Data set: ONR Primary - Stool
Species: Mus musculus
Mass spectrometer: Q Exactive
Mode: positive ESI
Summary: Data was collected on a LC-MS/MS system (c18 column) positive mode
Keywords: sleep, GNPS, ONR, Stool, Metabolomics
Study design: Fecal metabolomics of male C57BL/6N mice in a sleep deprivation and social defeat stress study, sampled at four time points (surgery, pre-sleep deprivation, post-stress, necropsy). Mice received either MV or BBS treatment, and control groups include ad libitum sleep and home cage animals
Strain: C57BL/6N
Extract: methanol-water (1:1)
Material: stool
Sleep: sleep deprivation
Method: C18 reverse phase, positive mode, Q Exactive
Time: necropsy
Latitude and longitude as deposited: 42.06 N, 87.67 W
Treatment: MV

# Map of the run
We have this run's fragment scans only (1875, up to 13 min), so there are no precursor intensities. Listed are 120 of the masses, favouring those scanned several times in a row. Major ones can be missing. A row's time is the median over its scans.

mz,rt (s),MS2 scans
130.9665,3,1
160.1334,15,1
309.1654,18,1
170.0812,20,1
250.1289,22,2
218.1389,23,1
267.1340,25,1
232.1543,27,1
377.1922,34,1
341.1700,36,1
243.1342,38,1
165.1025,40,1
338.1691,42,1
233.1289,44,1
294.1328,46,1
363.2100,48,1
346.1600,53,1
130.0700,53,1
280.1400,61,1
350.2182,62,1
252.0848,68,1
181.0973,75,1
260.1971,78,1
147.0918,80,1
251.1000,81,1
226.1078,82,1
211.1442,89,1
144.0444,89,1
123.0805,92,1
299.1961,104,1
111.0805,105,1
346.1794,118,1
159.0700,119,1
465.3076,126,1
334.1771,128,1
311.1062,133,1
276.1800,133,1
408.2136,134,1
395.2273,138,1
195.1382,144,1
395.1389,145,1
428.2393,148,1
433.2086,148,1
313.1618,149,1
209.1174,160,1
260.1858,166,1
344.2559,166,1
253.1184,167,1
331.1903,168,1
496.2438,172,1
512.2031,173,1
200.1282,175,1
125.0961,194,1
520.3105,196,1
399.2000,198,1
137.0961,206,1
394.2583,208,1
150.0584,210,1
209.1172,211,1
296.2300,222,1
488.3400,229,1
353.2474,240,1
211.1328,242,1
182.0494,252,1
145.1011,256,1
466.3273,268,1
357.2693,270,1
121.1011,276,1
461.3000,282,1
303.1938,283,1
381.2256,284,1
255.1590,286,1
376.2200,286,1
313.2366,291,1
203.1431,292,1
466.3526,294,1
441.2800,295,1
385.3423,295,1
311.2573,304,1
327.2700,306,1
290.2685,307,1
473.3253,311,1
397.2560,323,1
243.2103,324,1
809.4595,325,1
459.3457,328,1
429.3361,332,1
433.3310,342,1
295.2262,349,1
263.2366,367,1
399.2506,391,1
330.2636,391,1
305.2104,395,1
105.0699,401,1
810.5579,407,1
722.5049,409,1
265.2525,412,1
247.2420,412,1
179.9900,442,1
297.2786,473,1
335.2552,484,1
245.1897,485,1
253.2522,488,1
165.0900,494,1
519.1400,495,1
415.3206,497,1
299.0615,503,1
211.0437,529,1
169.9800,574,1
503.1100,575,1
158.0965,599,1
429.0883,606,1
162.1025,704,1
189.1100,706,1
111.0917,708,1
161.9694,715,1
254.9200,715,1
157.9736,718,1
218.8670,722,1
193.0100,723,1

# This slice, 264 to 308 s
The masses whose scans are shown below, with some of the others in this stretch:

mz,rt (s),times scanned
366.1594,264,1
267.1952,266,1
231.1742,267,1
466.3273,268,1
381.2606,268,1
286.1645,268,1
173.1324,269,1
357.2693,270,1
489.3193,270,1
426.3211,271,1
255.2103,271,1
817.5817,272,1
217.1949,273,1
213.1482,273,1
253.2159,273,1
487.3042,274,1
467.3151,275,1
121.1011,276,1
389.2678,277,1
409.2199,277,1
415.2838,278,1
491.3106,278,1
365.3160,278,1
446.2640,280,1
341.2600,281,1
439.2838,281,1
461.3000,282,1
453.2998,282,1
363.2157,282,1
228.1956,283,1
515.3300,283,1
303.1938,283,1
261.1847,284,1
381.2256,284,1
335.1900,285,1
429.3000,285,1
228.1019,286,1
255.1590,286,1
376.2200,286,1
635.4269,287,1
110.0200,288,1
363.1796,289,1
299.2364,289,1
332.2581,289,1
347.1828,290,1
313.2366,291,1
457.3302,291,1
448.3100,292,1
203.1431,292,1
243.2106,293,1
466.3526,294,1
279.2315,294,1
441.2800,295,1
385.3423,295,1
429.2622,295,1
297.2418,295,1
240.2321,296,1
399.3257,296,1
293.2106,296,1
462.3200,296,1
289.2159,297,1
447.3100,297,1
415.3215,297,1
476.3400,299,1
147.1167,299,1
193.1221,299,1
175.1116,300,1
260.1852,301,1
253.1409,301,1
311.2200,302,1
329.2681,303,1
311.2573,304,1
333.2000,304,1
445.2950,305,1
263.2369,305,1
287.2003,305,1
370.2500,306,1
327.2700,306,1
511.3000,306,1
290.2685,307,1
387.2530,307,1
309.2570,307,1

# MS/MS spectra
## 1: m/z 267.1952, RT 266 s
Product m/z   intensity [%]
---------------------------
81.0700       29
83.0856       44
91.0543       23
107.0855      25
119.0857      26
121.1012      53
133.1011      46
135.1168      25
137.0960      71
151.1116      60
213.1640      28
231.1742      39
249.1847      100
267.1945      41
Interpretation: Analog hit: FA 18:2;O3 | [M+H-2H2O]+ | delta -26.0157 | -C2H2. Ion formula C16H27O3+. The scaffold is a hypothesis.
Fragment ions: 81.0700 = C6H9+; 83.0856 = C6H11+; 91.0543 = C7H7+; 107.0855 = C8H11+; 119.0857 = C9H11+; 121.1012 = C9H13+; 133.1011 = C10H13+; 135.1168 = C10H15+; 137.0960 = C9H13O+; 151.1116 = C10H15O+; 213.1640 = C16H21+; 231.1742 = C16H23O+; 249.1847 = C16H25O2+; 267.1945 = C16H27O3+ precursor

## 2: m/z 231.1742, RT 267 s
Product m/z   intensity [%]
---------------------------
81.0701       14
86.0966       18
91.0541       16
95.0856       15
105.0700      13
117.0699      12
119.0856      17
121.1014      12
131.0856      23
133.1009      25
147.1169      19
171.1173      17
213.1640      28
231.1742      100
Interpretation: Mass differences fit H2O to 213.1640. Low-mass fragments fit 171.1173 C13H15+, 147.1169 C11H15+, 133.1009 C10H13+, 131.0856 C10H11+, 121.1014 C9H13+, 119.0856 C9H11+, 117.0699 C9H9+, 105.0700 C8H9+, 95.0856 C7H11+, 91.0541 C7H7+, 81.0701 C6H9+.

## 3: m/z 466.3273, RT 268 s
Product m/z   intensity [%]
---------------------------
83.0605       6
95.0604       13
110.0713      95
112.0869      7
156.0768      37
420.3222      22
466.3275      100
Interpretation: The ion is C25H44N3O5+. (p = 0.99).
Fragment ions: 83.0605 = C4H7N2+; 95.0604 = C5H7N2+; 110.0713 = C5H8N3+; 112.0869 = C5H10N3+; 156.0768 = C6H10N3O2+; 420.3222 = C24H42N3O3+; 466.3275 = C25H44N3O5+ precursor

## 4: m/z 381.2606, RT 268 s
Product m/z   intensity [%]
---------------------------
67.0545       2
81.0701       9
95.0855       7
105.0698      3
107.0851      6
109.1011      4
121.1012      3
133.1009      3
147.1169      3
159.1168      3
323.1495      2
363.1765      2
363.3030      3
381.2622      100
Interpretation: Low-mass fragments fit 159.1168 C12H15+, 147.1169 C11H15+, 133.1009 C10H13+, 121.1012 C9H13+, 109.1011 C8H13+, 107.0851 C8H11+, 105.0698 C8H9+, 95.0855 C7H11+, 81.0701 C6H9+, 67.0545 C5H7+.

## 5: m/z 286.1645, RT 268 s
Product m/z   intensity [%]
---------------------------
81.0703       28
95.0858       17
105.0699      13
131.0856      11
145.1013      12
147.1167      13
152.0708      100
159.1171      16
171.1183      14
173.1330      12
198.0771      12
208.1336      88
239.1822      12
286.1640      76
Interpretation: Ion C14H24NO5+, likely [M+H]+ of C14H23NO5; structure open. (p = 0.81).
Fragment ions: 81.0703 = C6H9+; 95.0858 = C7H11+; 105.0699 = C8H9+; 131.0856 = C10H11+; 145.1013 = C11H13+; 147.1167 = C11H15+; 152.0708 = C8H10NO2+; 159.1171 = C12H15+; 173.1330 = C13H17+; 198.0771 = C9H12NO4+; 208.1336 = C12H18NO2+; 286.1640 = C14H24NO5+ precursor

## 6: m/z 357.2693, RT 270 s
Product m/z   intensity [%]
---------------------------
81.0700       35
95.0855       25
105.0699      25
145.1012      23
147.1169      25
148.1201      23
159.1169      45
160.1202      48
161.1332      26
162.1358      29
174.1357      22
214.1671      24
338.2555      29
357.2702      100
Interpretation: Low-mass fragments fit 147.1169 C11H15+, 145.1012 C11H13+, 105.0699 C8H9+, 95.0855 C7H11+, 81.0700 C6H9+.

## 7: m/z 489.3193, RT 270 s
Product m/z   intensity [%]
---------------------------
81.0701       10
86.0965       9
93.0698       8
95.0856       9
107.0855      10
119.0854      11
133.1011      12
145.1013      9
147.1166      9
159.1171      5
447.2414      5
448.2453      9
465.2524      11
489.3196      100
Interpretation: Low-mass fragments fit 159.1171 C12H15+, 147.1166 C11H15+, 145.1013 C11H13+, 133.1011 C10H13+, 119.0854 C9H11+, 107.0855 C8H11+, 95.0856 C7H11+, 93.0698 C7H9+, 86.0965 C5H12N+, 81.0701 C6H9+.

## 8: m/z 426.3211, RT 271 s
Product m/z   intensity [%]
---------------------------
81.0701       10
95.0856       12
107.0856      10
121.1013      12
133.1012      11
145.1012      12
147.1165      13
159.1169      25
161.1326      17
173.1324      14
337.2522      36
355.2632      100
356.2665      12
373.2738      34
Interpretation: Likely Muricholic acid, CC(CCC(=O)O)C1CCC2C3C(O)C(O)C4CC(O)CCC4(C)C3CCC12C (C24H40O5, [M+NH4]+). (p = 0.73).
Candidates for C24H40O5 [M+NH4]+, with the chance of each: Muricholic acid, CC(CCC(=O)O)C1CCC2C3C(O)C(O)C4CC(O)CCC4(C)C3CCC12C, p=73%; CC(CCC(=O)O)C1CCC2C3C(O)CC4CC(O)CCC4(C)C3C(O)CC12C, p=5%; none of these, p=22%
Fragment ions: 81.0701 = C6H9+; 95.0856 = C7H11+; 107.0856 = C8H11+; 121.1013 = C9H13+; 133.1012 = C10H13+; 145.1012 = C11H13+; 147.1165 = C11H15+; 159.1169 = C12H15+; 161.1326 = C12H17+; 173.1324 = C13H17+; 337.2522 = C24H33O+; 355.2632 = C24H35O2+; 373.2738 = C24H37O3+

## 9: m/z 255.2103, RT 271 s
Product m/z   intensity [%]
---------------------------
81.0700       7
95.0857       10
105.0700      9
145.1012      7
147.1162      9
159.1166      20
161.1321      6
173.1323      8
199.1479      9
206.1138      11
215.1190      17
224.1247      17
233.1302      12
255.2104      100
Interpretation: The ion is C19H27+. (p = 0.96).
Candidates, with the chance of each: Androsterone, CC12CCC3C(CCC4CC(O)CCC43C)C1CCC2=O as [M+H-2H2O]+, p=17%; CC12CCCC1C1=CC=C3C=CCCC3(C)C1CC2 as [M+H]+, p=16%; none of these, p=67%
Fragment ions: 81.0700 = C6H9+; 95.0857 = C7H11+; 105.0700 = C8H9+; 145.1012 = C11H13+; 147.1162 = C11H15+; 159.1166 = C12H15+; 161.1321 = C12H17+; 173.1323 = C13H17+; 199.1479 = C15H19+; 255.2104 = C19H27+ precursor

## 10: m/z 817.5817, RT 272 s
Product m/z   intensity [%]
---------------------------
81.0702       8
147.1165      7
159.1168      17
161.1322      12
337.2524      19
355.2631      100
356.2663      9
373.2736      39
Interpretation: Comes out with scan 8, and the two masses fit one molecule, C24H40O5, as [M+NH4]+ there and [2M+H]+ here. So this ion is probably C48H81O10+.
Fragment ions: 81.0702 = C6H9+; 147.1165 = C11H15+; 159.1168 = C12H15+; 161.1322 = C12H17+; 337.2524 = C24H33O+; 355.2631 = C24H35O2+; 373.2736 = C24H37O3+

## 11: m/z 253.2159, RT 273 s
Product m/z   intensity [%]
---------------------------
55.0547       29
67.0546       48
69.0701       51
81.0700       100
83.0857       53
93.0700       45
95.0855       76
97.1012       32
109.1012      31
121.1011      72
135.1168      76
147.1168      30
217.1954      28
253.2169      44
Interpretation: The ion is C16H29O2+. (p = 1.00).
Fragment ions: 55.0547 = C4H7+; 67.0546 = C5H7+; 69.0701 = C5H9+; 81.0700 = C6H9+; 83.0857 = C6H11+; 93.0700 = C7H9+; 95.0855 = C7H11+; 97.1012 = C7H13+; 109.1012 = C8H13+; 121.1011 = C9H13+; 135.1168 = C10H15+; 217.1954 = C16H25+; 253.2169 = C16H29O2+ precursor

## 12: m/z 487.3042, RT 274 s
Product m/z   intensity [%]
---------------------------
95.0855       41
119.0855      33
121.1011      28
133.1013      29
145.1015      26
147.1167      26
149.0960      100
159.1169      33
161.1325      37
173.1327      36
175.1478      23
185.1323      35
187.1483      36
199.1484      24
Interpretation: The ion is C29H43O6+. (p = 1.00).
Fragment ions: 95.0855 = C7H11+; 119.0855 = C9H11+; 121.1011 = C9H13+; 133.1013 = C10H13+; 145.1015 = C11H13+; 147.1167 = C11H15+; 149.0960 = C10H13O+; 159.1169 = C12H15+; 161.1325 = C12H17+; 173.1327 = C13H17+; 175.1478 = C13H19+; 185.1323 = C14H17+; 187.1483 = C14H19+; 199.1484 = C15H19+

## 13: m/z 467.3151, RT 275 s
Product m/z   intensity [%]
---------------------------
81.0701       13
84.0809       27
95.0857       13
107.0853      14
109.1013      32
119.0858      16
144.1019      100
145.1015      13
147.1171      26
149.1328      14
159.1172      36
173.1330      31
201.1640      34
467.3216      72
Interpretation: Low-mass fragments fit 173.1330 C13H17+, 159.1172 C12H15+, 149.1328 C11H17+, 147.1171 C11H15+, 145.1015 C11H13+, 144.1019 C7H14NO2+, 119.0858 C9H11+, 109.1013 C8H13+, 107.0853 C8H11+, 95.0857 C7H11+, 84.0809 C5H10N+, 81.0701 C6H9+.

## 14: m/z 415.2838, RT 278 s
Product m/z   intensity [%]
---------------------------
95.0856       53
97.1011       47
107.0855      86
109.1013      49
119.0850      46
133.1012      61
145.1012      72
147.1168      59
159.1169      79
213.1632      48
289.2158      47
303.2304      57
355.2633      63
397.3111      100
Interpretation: The ion is C24H40NaO4+. (p = 1.00). Likely class: Steroids and steroid derivatives.
Fragment ions: 95.0856 = C7H11+; 97.1011 = C7H13+; 107.0855 = C8H11+; 109.1013 = C8H13+; 119.0850 = C9H11+; 133.1012 = C10H13+; 145.1012 = C11H13+; 147.1168 = C11H15+; 159.1169 = C12H15+; 213.1632 = C16H21+; 289.2158 = C19H29O2+; 303.2304 = C18H32NaO2+; 355.2633 = C24H35O2+

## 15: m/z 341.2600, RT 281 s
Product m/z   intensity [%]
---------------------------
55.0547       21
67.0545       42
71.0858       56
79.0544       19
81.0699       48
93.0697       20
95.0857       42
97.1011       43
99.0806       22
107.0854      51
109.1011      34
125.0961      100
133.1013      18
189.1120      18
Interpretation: Low-mass fragments fit 133.1013 C10H13+, 125.0961 C8H13O+, 109.1011 C8H13+, 107.0854 C8H11+, 99.0806 C6H11O+, 97.1011 C7H13+, 95.0857 C7H11+, 93.0697 C7H9+, 81.0699 C6H9+, 79.0544 C6H7+, 71.0858 C5H11+, 67.0545 C5H7+, 55.0547 C4H7+.

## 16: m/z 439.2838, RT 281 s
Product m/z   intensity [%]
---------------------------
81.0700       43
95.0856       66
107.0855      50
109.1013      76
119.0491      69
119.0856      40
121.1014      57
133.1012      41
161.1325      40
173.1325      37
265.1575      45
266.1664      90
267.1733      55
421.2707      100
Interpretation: Low-mass fragments fit 173.1325 C13H17+, 161.1325 C12H17+, 133.1012 C10H13+, 121.1014 C9H13+, 119.0856 C9H11+, 109.1013 C8H13+, 107.0855 C8H11+, 95.0856 C7H11+, 81.0700 C6H9+.

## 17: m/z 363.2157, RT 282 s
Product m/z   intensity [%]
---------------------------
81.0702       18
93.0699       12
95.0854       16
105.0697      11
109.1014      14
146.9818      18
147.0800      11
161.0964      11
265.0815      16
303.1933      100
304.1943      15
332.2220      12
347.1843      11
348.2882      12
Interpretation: Tentative composition C21H31O5+. A better scan would help confirm this.

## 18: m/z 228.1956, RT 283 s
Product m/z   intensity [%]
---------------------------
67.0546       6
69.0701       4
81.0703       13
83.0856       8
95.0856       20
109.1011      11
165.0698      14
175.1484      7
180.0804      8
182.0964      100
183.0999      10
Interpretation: The ion is C13H26NO2+.

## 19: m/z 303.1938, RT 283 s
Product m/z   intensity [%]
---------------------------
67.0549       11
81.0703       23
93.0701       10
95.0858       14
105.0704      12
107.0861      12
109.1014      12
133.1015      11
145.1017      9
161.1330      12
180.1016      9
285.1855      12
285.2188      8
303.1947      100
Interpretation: Tentative composition C19H27O3+. A better scan would help confirm this. (p = 0.63).
Fragment ions: 67.0549 = C5H7+; 81.0703 = C6H9+; 93.0701 = C7H9+; 95.0858 = C7H11+; 105.0704 = C8H9+; 107.0861 = C8H11+; 109.1014 = C8H13+; 133.1015 = C10H13+; 145.1017 = C11H13+; 161.1330 = C12H17+; 285.1855 = C19H25O2+; 303.1947 = C19H27O3+ precursor

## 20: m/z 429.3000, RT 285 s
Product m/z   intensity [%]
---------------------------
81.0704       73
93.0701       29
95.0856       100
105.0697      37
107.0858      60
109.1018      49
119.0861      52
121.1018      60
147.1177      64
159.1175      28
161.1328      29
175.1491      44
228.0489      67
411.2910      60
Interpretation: Mass differences fit H2O to 411.2910. Low-mass fragments fit 161.1328 C12H17+, 159.1175 C12H15+, 121.1018 C9H13+, 119.0861 C9H11+, 109.1018 C8H13+, 107.0858 C8H11+, 105.0697 C8H9+, 95.0856 C7H11+, 93.0701 C7H9+, 81.0704 C6H9+.

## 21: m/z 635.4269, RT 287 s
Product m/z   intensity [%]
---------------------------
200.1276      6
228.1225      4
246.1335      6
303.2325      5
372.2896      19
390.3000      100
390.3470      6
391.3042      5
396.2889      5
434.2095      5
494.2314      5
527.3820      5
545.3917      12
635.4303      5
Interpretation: Candidate ion formulas, none certain: C35H59N2O8+ 0.24.

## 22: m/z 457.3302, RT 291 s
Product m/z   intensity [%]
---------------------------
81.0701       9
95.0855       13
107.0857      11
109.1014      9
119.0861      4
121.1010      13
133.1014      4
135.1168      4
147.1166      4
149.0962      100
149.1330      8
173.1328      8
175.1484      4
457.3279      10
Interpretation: The ion is C29H45O4+. A better scan would help confirm this. (p = 0.95).
Fragment ions: 81.0701 = C6H9+; 95.0855 = C7H11+; 107.0857 = C8H11+; 109.1014 = C8H13+; 119.0861 = C9H11+; 121.1010 = C9H13+; 133.1014 = C10H13+; 135.1168 = C10H15+; 147.1166 = C11H15+; 149.0962 = C10H13O+; 149.1330 = C11H17+; 173.1328 = C13H17+; 175.1484 = C13H19+; 457.3279 = C29H45O4+ precursor

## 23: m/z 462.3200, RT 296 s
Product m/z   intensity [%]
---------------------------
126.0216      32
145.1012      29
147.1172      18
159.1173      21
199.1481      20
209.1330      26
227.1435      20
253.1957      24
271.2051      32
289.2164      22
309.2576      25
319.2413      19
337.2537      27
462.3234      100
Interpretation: Low-mass fragments fit 159.1173 C12H15+, 147.1172 C11H15+, 145.1012 C11H13+.

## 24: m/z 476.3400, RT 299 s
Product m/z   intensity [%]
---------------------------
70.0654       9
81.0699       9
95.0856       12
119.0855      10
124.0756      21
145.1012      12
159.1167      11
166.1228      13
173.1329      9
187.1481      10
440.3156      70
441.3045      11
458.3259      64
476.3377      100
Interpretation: Ion C28H46NO5+, likely [M+H]+ of C28H45NO5; structure open. (p = 0.76).
Fragment ions: 70.0654 = C4H8N+; 81.0699 = C6H9+; 95.0856 = C7H11+; 119.0855 = C9H11+; 124.0756 = C7H10NO+; 145.1012 = C11H13+; 159.1167 = C12H15+; 166.1228 = C10H16NO+; 173.1329 = C13H17+; 187.1481 = C14H19+; 440.3156 = C28H42NO3+; 458.3259 = C28H44NO4+; 476.3377 = C28H46NO5+ precursor

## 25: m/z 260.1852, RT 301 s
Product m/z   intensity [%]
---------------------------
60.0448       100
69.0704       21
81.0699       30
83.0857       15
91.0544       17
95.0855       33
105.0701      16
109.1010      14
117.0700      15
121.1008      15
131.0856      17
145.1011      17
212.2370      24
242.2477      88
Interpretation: Tentative composition C13H26NO4+. This ion alone may not settle the call. (p = 0.82).
Fragment ions: 69.0704 = C5H9+; 81.0699 = C6H9+; 83.0857 = C6H11+; 91.0544 = C7H7+; 95.0855 = C7H11+; 105.0701 = C8H9+; 109.1010 = C8H13+; 117.0700 = C9H9+; 121.1008 = C9H13+; 131.0856 = C10H11+; 145.1011 = C11H13+

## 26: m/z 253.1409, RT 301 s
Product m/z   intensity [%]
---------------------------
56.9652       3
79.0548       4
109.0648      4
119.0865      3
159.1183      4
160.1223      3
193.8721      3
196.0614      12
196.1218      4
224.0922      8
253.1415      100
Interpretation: Tentative composition C12H22NaO4+. A better scan would help confirm this.

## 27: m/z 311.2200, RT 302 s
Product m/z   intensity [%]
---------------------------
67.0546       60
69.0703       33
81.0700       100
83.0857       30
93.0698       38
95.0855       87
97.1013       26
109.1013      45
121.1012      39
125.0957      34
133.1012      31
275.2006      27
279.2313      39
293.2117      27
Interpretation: The ion is C18H31O4+. (p = 1.00).
Fragment ions: 67.0546 = C5H7+; 69.0703 = C5H9+; 81.0700 = C6H9+; 83.0857 = C6H11+; 93.0698 = C7H9+; 95.0855 = C7H11+; 97.1013 = C7H13+; 109.1013 = C8H13+; 121.1012 = C9H13+; 125.0957 = C8H13O+; 133.1012 = C10H13+; 275.2006 = C18H27O2+; 293.2117 = C18H29O3+

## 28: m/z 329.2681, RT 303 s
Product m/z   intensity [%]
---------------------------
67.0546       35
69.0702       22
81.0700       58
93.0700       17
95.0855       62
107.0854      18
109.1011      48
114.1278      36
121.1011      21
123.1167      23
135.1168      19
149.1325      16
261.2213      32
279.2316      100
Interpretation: Ion C19H37O4+, likely [M+H]+ of C19H36O4; structure open. (p = 0.86).
Fragment ions: 67.0546 = C5H7+; 69.0702 = C5H9+; 81.0700 = C6H9+; 93.0700 = C7H9+; 95.0855 = C7H11+; 107.0854 = C8H11+; 109.1011 = C8H13+; 121.1011 = C9H13+; 123.1167 = C9H15+; 135.1168 = C10H15+; 149.1325 = C11H17+; 261.2213 = C18H29O+; 279.2316 = C18H31O2+

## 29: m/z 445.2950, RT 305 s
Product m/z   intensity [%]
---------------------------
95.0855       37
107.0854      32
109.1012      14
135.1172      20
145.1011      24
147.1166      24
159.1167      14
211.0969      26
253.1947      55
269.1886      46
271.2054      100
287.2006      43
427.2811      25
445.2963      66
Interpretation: The ion is C27H41O5+. (p = 1.00). Likely class: Steroids and steroid derivatives.
Fragment ions: 95.0855 = C7H11+; 107.0854 = C8H11+; 109.1012 = C8H13+; 135.1172 = C10H15+; 145.1011 = C11H13+; 147.1166 = C11H15+; 159.1167 = C12H15+; 211.0969 = C11H15O4+; 253.1947 = C19H25+; 271.2054 = C19H27O+; 287.2006 = C19H27O2+; 445.2963 = C27H41O5+ precursor

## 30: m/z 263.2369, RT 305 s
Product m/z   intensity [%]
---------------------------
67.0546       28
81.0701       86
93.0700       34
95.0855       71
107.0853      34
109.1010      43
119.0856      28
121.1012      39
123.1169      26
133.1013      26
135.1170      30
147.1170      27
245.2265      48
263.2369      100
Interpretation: The ion is C18H31O+. (p = 1.00). Likely class: Fatty Acyls.
Fragment ions: 67.0546 = C5H7+; 81.0701 = C6H9+; 93.0700 = C7H9+; 95.0855 = C7H11+; 107.0853 = C8H11+; 109.1010 = C8H13+; 119.0856 = C9H11+; 121.1012 = C9H13+; 123.1169 = C9H15+; 133.1013 = C10H13+; 135.1170 = C10H15+; 147.1170 = C11H15+; 245.2265 = C18H29+; 263.2369 = C18H31O+ precursor

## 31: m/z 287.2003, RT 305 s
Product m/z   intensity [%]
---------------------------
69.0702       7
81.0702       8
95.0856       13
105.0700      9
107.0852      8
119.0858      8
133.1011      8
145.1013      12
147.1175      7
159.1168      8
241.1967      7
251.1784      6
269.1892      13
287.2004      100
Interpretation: The ion is C19H27O2+. (p = 0.99).
Candidates, with the chance of each: CC12CCC3C(C(O)CC4CC(O)CCC43C)C1CC(O)C2=O as [M+H-2H2O]+, p=13%; CC12CCC3C(COC(=O)C4CC(O)CCC43C)C1CCC2O as [M+H-2H2O]+, p=4%; C=C=CCCC1C(=O)OCC2C(=C)CCC=C(C)CCC21 as [M+H]+, p=3%; none of these, p=80%
Fragment ions: 69.0702 = C5H9+; 81.0702 = C6H9+; 95.0856 = C7H11+; 105.0700 = C8H9+; 107.0852 = C8H11+; 119.0858 = C9H11+; 133.1011 = C10H13+; 145.1013 = C11H13+; 147.1175 = C11H15+; 159.1168 = C12H15+; 251.1784 = C19H23+; 269.1892 = C19H25O+; 287.2004 = C19H27O2+ precursor

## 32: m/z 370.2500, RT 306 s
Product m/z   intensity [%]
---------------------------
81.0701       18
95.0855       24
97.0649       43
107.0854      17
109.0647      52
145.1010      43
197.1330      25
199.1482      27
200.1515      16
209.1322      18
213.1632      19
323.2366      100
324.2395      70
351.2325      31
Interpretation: Low-mass fragments fit 145.1010 C11H13+, 109.0647 C7H9O+, 107.0854 C8H11+, 97.0649 C6H9O+, 95.0855 C7H11+, 81.0701 C6H9+.

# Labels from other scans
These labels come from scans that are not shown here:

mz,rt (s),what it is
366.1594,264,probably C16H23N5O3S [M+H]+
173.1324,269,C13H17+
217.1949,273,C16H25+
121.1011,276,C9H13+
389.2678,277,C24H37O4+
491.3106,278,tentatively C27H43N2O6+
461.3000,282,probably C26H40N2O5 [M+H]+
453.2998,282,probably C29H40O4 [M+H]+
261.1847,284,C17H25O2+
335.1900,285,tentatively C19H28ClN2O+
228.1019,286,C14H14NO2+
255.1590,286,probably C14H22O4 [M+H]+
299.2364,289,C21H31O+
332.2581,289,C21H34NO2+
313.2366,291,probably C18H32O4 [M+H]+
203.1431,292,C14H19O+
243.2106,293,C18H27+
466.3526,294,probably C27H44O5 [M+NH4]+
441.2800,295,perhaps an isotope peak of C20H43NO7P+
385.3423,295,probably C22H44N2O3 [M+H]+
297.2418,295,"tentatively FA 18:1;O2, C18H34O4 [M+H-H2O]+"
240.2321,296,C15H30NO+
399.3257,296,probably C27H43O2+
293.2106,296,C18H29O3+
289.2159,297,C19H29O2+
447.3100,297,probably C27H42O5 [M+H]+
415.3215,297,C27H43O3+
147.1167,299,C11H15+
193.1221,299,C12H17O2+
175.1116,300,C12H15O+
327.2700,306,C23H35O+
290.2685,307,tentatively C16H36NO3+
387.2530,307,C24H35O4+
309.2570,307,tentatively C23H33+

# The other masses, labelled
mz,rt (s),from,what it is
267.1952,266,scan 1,C16H27O3+
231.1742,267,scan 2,unassigned
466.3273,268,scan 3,C25H44N3O5+
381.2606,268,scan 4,unassigned
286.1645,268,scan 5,probably C14H23NO5 [M+H]+
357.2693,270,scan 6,unassigned
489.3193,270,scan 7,unassigned
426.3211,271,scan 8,"likely Muricholic acid, C24H40O5 [M+NH4]+"
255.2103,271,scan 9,C19H27+
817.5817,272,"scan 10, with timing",probably [2M+H]+ of the molecule that gives 426.3211 (likely Muricholic acid)
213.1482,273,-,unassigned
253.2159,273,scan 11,C16H29O2+
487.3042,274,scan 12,C29H43O6+
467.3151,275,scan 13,unassigned
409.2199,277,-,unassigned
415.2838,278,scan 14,C24H40NaO4+
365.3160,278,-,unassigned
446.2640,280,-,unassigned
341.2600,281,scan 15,unassigned
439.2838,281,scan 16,unassigned
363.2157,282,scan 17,tentatively C21H31O5+
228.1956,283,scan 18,probably C13H26NO2+
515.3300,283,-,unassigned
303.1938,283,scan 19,tentatively C19H27O3+
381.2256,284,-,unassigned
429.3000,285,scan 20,unassigned
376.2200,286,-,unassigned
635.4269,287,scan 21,unassigned
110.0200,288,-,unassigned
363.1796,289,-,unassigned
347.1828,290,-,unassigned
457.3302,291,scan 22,probably C29H45O4+
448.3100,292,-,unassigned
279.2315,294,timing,probably [M+H-2H2O]+ of the molecule that gives 297.2418 (tentatively FA 18:1;O2)
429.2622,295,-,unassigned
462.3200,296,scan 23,unassigned
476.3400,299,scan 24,probably C28H45NO5 [M+H]+
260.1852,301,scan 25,tentatively C13H26NO4+
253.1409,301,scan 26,tentatively C12H22NaO4+
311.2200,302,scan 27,C18H31O4+
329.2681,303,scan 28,probably C19H36O4 [M+H]+
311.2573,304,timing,probably [M+H-H2O]+ of the molecule that gives 329.2681 (C19H36O4)
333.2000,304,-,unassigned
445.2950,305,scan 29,C27H41O5+
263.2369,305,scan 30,C18H31O+
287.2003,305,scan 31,C19H27O2+
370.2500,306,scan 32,unassigned
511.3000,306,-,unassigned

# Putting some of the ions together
- At 271 s, 2 masses probably come from one molecule, likely Muricholic acid (C24H40O5): 426.3211 [M+NH4]+ and 817.5817 [2M+H]+.
- At 295 s, 2 masses probably come from one molecule, tentatively FA 18:1;O2 (C18H34O4): 297.2418 [M+H-H2O]+ and 279.2315 [M+H-2H2O]+.
- At 303 s, 2 masses probably come from one molecule, C19H36O4: 329.2681 [M+H]+ and 311.2573 [M+H-H2O]+.